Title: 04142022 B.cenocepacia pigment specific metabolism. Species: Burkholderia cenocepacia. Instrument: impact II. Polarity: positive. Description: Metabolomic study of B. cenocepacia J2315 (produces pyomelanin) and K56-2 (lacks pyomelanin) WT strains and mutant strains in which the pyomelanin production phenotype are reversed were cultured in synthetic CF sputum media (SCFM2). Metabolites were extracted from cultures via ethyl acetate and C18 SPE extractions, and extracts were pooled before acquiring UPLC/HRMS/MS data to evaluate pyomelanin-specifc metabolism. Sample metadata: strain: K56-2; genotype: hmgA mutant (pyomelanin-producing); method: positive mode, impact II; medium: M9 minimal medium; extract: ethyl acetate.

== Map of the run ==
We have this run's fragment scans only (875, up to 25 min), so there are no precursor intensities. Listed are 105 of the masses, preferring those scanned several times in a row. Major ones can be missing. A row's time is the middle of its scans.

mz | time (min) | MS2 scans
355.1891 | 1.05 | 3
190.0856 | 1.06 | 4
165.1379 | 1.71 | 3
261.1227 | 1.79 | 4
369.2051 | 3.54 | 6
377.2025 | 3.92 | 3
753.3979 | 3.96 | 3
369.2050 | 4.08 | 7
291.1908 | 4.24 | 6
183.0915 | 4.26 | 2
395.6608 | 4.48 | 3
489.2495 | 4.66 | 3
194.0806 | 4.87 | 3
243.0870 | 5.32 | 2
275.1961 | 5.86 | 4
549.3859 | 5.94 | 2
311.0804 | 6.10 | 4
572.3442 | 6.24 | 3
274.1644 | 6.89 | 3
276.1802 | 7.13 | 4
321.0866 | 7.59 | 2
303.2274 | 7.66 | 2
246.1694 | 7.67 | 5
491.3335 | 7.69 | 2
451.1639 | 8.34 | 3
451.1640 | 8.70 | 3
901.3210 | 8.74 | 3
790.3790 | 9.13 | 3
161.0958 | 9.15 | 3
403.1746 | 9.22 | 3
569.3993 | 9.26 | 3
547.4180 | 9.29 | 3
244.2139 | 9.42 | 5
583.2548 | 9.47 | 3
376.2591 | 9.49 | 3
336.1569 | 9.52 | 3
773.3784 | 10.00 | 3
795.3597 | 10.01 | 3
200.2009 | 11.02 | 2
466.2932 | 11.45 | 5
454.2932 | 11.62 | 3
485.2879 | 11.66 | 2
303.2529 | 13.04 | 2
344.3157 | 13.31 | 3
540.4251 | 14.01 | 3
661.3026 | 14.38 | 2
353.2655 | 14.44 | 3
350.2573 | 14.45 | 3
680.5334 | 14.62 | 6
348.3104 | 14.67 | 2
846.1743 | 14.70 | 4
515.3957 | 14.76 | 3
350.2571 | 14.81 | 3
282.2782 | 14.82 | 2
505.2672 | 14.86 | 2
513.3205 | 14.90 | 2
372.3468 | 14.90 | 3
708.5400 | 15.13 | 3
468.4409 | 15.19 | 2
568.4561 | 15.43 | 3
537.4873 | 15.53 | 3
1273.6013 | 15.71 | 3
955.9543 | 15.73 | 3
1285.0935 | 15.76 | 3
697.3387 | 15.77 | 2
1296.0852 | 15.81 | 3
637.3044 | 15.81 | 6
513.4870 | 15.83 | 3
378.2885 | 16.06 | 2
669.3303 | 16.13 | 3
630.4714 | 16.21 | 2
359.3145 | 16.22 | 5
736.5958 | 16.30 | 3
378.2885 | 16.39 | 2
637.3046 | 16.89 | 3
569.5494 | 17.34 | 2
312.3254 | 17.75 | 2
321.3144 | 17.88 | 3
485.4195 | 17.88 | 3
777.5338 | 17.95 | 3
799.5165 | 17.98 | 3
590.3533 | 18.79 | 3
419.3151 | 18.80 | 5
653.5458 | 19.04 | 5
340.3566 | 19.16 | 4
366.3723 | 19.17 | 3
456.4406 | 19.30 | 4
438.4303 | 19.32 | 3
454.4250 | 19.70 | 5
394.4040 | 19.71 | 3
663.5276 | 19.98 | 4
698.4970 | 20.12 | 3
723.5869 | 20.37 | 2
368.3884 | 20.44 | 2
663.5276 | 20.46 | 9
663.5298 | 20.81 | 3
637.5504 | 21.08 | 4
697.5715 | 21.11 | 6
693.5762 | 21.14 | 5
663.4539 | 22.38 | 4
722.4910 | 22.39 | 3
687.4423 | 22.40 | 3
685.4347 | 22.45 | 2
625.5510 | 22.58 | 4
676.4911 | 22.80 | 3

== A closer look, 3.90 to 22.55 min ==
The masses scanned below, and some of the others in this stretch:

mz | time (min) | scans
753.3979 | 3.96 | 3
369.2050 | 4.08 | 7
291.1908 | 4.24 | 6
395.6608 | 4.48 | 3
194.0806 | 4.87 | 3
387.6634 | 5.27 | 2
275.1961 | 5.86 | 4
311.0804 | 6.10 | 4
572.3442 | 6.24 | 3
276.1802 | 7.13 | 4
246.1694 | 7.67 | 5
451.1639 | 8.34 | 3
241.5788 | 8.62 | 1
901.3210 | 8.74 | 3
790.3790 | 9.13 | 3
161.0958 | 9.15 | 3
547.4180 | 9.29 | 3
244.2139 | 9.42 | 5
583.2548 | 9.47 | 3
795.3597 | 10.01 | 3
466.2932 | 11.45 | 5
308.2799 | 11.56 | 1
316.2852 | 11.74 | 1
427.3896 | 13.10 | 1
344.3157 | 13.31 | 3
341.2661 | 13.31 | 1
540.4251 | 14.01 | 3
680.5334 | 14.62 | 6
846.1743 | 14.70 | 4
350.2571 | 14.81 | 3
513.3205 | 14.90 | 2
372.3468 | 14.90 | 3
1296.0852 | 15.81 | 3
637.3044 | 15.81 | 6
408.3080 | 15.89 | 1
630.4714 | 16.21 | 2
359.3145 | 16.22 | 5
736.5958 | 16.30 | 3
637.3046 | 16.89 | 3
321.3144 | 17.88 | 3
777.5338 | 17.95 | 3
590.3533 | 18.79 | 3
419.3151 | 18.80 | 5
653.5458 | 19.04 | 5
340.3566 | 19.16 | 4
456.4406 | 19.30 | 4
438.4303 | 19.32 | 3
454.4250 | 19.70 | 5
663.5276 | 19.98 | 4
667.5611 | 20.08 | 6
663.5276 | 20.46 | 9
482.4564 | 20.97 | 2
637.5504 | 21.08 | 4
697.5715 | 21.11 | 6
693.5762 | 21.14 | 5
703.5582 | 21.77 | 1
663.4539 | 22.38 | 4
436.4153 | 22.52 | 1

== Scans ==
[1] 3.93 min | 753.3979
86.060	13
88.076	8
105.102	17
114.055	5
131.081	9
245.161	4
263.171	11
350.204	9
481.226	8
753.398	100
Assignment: Small ions: 131.081 C5H11N2O2+, 114.055 C5H8NO2+, 105.102 C4H13N2O+, 88.076 C4H10NO+, 86.060 C4H8NO+. No formula scored well. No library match.

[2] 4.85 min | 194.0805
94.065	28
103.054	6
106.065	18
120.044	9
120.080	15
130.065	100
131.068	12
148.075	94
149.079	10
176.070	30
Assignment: [M+H]+ of C10H11NO3; best candidate, uncertain: 4-(2-aminophenyl)-4-oxobutanoic acid, Nc1ccccc1C(=O)CCC(=O)O. Confidence 0.54.
Assigned peaks: 94.065: C6H8N+ | 103.054: C8H7+ loss of C2H5NO3 | 106.065: C7H8N+ loss of C3H4O3 | 120.044: C7H6NO+ loss of C3H6O2 | 120.080: C8H10N+ loss of C2H2O3 | 130.065: C9H8N+ loss of CH2O2 + H2O | 148.075: C9H10NO+ loss of CH2O2 | 176.070: C10H10NO2+ loss of H2O
Chance of each structure for C10H11NO3 [M+H]+: 4-(2-aminophenyl)-4-oxobutanoic acid, Nc1ccccc1C(=O)CCC(=O)O: 0.54 | not listed: 0.46

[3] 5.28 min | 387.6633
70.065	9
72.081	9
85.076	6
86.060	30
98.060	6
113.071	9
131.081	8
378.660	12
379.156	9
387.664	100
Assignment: Small ions: 131.081 C5H11N2O2+, 113.071 C5H9N2O+, 86.060 C4H8NO+, 85.076 C4H9N2+, 72.081 C4H10N+, 70.065 C4H8N+. No formula scored well. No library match.

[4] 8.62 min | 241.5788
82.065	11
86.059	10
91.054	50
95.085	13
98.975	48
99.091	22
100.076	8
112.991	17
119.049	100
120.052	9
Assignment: No formula scored well. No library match.

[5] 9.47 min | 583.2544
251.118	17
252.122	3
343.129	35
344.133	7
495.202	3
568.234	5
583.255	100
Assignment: Best ion formula, uncertain: C33H35N4O6+. Confidence 0.62.
Assigned peaks: 251.118: C16H15N2O+ | 343.129: C18H19N2O5+ | 495.202: C29H27N4O4+ loss of C4H8O2 | 583.255: precursor
Chance of each structure for C33H34N4O6 [M+H]+: C=CC1=C(C)C(=O)NC1=Cc1[nH]c(C=c2[nH]c(=CC3=NC(=O)C(C)=C3CCC(=O)O)c(CCC(=O)O)c2C)c(C=C)c1C: 0.17 | C=CC1=C(C)C(=O)NC1=CC1=NC2=Cc3c(C)c(CCC(=O)O)c(C=C4NC(=O)C(C)=C4CCC(=O)O)n3CCC2=C1C: 0.09 | C=CC1=C(C)C(=Cc2[nH]c(C=c3[nH]c(=CC4=NC(=O)C(C)=C4CCC(=O)O)c(CCC(=O)O)c3C)c(C)c2C=C)NC1=O (in silico): 0.03 | not listed: 0.71

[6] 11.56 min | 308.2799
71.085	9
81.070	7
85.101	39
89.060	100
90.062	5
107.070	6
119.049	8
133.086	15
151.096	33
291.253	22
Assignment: Tentatively 2-[2-(2-decoxyethoxy)ethoxy]ethanol, CCCCCCCCCCOCCOCCOCCO or a related isomer (C16H34O4, [M+NH4]+). Confidence 0.55.
Assigned peaks: 71.085: C5H11+ | 81.070: C6H9+ | 85.101: C6H13+ | 107.070: C4H11O3+ | 151.096: C6H15O4+ | 291.253: C16H35O4+ loss of NH3

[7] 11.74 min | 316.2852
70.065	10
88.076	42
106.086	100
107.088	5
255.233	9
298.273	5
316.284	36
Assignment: [M+H]+ of C18H37NO3; probably N,N-bis(2-hydroxyethyl)tetradecanamide, CCCCCCCCCCCCCC(=O)N(CCO)CCO or a near isomer. Confidence 0.73.
Assigned peaks: 70.065: C4H8N+ | 88.076: C4H10NO+ | 106.086: C4H12NO2+ | 298.273: C18H36NO2+ loss of H2O | 316.284: precursor

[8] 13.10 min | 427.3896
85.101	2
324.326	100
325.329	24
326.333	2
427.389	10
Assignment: Tentatively carboxymethyl-dimethyl-[3-(octadecanoylamino)propyl]azanium, CCCCCCCCCCCCCCCCCC(=O)NCCC[N+](C)(C)CC(=O)[O-] or a related isomer (C25H50N2O3, [M+H]+). Confidence 0.69.
Assigned peaks: 324.326: C21H42NO+ | 427.389: precursor

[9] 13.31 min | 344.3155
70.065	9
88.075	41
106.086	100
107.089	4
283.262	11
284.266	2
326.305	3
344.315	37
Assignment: [M+H]+ of C20H41NO3; probably N,N-bis(2-hydroxyethyl)hexadecanamide, CCCCCCCCCCCCCCCC(=O)N(CCO)CCO or a near isomer. Confidence 0.78. Class: Fatty Acyls.
Assigned peaks: 70.065: C4H8N+ | 88.075: C4H10NO+ | 106.086: C4H12NO2+ | 283.262: C18H35O2+ loss of C2H7NO | 344.315: precursor

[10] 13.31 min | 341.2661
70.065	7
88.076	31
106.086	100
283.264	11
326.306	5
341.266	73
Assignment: Best ion formula, uncertain: C19H34N4Na+. Another ion of the same compound would help confirm this. Much of the strong signal is not assigned to this ion.

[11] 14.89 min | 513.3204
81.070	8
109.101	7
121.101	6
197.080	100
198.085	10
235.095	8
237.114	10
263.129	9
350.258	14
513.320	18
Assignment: Small ions: 121.101 C9H13+, 109.101 C8H13+, 81.070 C6H9+. No formula scored well. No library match.

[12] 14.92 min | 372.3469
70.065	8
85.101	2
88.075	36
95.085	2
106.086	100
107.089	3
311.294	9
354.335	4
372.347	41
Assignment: [M+H]+ of C22H45NO3; probably N,N-bis(2-hydroxyethyl)octadecanamide, CCCCCCCCCCCCCCCCCC(=O)N(CCO)CCO or a near isomer. Confidence 0.77.
Assigned peaks: 70.065: C4H8N+ | 88.075: C4H10NO+ | 106.086: C4H12NO2+ | 311.294: C20H39O2+ loss of C2H7NO | 372.347: precursor

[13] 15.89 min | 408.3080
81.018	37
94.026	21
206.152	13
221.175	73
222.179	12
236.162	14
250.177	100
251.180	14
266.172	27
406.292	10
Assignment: Ranked ion formulas (unconfirmed): C22H43NNaO4+, score 0.09. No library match.

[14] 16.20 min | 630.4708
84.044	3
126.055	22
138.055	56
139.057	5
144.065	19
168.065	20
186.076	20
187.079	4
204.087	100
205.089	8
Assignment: Best ion formula, uncertain: C38H64NO6+. Confidence 0.88.
Assigned peaks: 126.055: C6H8NO2+ | 138.055: C7H8NO2+ | 144.065: C6H10NO3+ | 168.065: C8H10NO3+ | 186.076: C8H12NO4+ | 204.087: C8H14NO5+

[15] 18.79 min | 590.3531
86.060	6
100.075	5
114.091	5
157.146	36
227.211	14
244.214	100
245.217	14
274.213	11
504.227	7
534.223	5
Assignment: Small ions: 114.091 C6H12NO+, 86.060 C4H8NO+. No formula scored well. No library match.

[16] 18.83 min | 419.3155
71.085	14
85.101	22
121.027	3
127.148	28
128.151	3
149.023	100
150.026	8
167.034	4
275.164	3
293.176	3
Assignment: [M+H]+ of C26H42O4; probably Diisononyl phthalate, CC(C)CCCCCCOC(=O)c1ccccc1C(=O)OCCCCCCC(C)C or a near isomer. Confidence 0.75. Class: Benzene and substituted derivatives.
Assigned peaks: 71.085: C5H11+ | 85.101: C6H13+ | 127.148: C9H19+ | 149.023: C8H5O3+

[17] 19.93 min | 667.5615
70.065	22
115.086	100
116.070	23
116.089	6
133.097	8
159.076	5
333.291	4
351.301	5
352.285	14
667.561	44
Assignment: Ion C39H75N2O6+, likely [M+H]+ of C39H74N2O6; structure open. Confidence 0.88.
Assigned peaks: 70.065: C4H8N+ | 115.086: C5H11N2O+ | 116.070: C5H10NO2+ | 133.097: C5H13N2O2+ | 159.076: C6H11N2O3+ | 351.301: C21H39N2O2+ | 352.285: C21H38NO3+ | 667.561: precursor
Chance of each structure for C39H74N2O6 [M+H]+: CCCCCCC=CCCCCCCCC(O)CC(=O)OC(CCCCCCCCCCCCC)CC(=O)NC(CCCN)C(=O)O (in silico): 0.11 | not listed: 0.89

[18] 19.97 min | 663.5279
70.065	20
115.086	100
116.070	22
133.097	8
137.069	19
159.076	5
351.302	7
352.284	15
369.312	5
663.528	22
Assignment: Ion C37H72N2NaO6+, likely [M+Na]+ of C37H72N2O6; structure open. Another ion of the same compound would help confirm this. Confidence 0.78.
Assigned peaks: 70.065: C4H8N+ | 115.086: C5H11N2O+ | 116.070: C5H10NO2+ | 133.097: C5H13N2O2+ | 137.069: C5H10N2NaO+ | 159.076: C6H11N2O3+ | 352.284: C21H38NO3+ | 663.528: precursor

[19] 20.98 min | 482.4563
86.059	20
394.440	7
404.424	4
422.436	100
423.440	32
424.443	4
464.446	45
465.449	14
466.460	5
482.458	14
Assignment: Ion C30H60NO3+, likely [M+H]+ of C30H59NO3; structure open. Confidence 0.71.
Assigned peaks: 86.059: C4H8NO+ | 394.440: C27H56N+ loss of C3H4O3 | 422.436: C28H56NO+ loss of C2H4O2 | 464.446: C30H58NO2+ loss of H2O | 482.458: precursor

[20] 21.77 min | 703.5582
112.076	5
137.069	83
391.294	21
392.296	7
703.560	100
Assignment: Tentatively CCCCCCCCCCCCCC(CC(=O)NC(CCCN)C(=O)O)OC(=O)CC(O)CCCCCCCC1CC1CCCCCC or a related isomer (C40H76N2O6, [M+Na]+). Confidence 0.52. Class: Carboxylic acids and derivatives. Another ion of the same compound would help confirm this.
Assigned peaks: 112.076: C6H10NO+ | 137.069: C5H10N2NaO+ | 703.560: precursor

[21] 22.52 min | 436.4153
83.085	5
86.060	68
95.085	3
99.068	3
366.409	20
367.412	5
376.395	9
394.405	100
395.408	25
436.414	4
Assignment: Neutral losses: C2H2O to 394.405. Ranked ion formulas (unconfirmed): C28H54NO2+, score 0.74. Under C28H54NO2+: assigned product ions: 394.405 C26H52NO+, 376.395 C26H50N+, 366.409 C25H52N+, 86.060 C4H8NO+, 83.085 C6H11+. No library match.

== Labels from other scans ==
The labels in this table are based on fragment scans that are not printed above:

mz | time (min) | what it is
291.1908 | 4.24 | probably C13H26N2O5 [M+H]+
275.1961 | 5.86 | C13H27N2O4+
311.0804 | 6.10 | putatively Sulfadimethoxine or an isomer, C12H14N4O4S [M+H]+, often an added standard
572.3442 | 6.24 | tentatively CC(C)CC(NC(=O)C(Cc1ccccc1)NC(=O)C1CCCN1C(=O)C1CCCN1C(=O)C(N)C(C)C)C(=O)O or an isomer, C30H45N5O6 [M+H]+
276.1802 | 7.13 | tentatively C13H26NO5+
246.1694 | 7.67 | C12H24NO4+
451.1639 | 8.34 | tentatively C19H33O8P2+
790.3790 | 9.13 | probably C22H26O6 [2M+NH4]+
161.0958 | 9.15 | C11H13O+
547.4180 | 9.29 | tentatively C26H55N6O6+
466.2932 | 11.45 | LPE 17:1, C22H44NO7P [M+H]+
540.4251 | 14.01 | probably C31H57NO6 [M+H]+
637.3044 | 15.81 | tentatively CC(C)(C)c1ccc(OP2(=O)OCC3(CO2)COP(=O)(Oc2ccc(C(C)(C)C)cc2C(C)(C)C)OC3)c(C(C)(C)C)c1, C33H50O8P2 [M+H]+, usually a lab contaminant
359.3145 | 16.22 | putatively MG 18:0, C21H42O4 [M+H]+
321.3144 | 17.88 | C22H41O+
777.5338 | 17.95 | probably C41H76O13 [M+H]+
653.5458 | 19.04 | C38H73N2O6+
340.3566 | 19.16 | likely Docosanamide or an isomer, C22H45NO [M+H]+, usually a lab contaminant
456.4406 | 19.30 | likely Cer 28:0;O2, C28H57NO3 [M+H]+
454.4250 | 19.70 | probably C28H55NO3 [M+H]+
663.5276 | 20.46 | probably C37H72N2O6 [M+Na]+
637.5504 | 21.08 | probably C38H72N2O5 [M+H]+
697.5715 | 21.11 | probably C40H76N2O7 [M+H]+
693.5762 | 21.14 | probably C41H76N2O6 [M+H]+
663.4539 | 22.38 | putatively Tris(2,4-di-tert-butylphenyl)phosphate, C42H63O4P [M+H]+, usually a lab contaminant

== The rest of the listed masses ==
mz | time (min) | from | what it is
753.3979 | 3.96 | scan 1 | unknown
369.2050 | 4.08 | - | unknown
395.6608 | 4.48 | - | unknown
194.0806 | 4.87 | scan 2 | tentatively 4-(2-aminophenyl)-4-oxobutanoic acid, C10H11NO3 [M+H]+
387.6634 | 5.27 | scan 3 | unknown
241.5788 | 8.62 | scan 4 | unknown
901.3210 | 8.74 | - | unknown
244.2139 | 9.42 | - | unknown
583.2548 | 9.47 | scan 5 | tentatively C33H35N4O6+
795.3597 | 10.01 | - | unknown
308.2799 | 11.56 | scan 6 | tentatively 2-[2-(2-decoxyethoxy)ethoxy]ethanol or an isomer, C16H34O4 [M+NH4]+, usually a lab contaminant
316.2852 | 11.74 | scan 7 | likely N,N-bis(2-hydroxyethyl)tetradecanamide or an isomer, C18H37NO3 [M+H]+, usually a lab contaminant
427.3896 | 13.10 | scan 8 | tentatively carboxymethyl-dimethyl-[3-(octadecanoylamino)propyl]azanium or an isomer, C25H50N2O3 [M+H]+, usually a lab contaminant
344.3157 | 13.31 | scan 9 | likely N,N-bis(2-hydroxyethyl)hexadecanamide or an isomer, C20H41NO3 [M+H]+, usually a lab contaminant
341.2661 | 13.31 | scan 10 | tentatively C19H34N4Na+ (the spectrum may be mixed)
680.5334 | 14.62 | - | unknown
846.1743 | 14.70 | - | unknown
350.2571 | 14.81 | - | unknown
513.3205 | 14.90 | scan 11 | unknown
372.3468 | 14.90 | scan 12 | likely N,N-bis(2-hydroxyethyl)octadecanamide or an isomer, C22H45NO3 [M+H]+, usually a lab contaminant
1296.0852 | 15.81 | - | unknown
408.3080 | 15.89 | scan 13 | unknown
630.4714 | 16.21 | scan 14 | tentatively C38H64NO6+
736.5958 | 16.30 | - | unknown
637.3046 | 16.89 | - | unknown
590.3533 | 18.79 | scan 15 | unknown
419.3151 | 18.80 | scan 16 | likely Diisononyl phthalate or an isomer, C26H42O4 [M+H]+, usually a lab contaminant
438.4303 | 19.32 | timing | probably [M+H-H2O]+ of the molecule that gives 456.4406 (likely Cer 28:0;O2)
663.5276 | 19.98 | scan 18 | probably C37H72N2O6 [M+Na]+
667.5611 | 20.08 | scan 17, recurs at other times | probably C39H74N2O6 [M+H]+ (perhaps background, or a peak's tail)
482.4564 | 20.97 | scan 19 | probably C30H59NO3 [M+H]+
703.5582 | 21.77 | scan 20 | tentatively CCCCCCCCCCCCCC(CC(=O)NC(CCCN)C(=O)O)OC(=O)CC(O)CCCCCCCC1CC1CCCCCC or an isomer, C40H76N2O6 [M+Na]+
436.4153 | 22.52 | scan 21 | unknown

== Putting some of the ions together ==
- At 19.30 min, 2 masses probably come from one molecule, likely Cer 28:0;O2 (C28H57NO3): 456.4406 [M+H]+ and 438.4303 [M+H-H2O]+.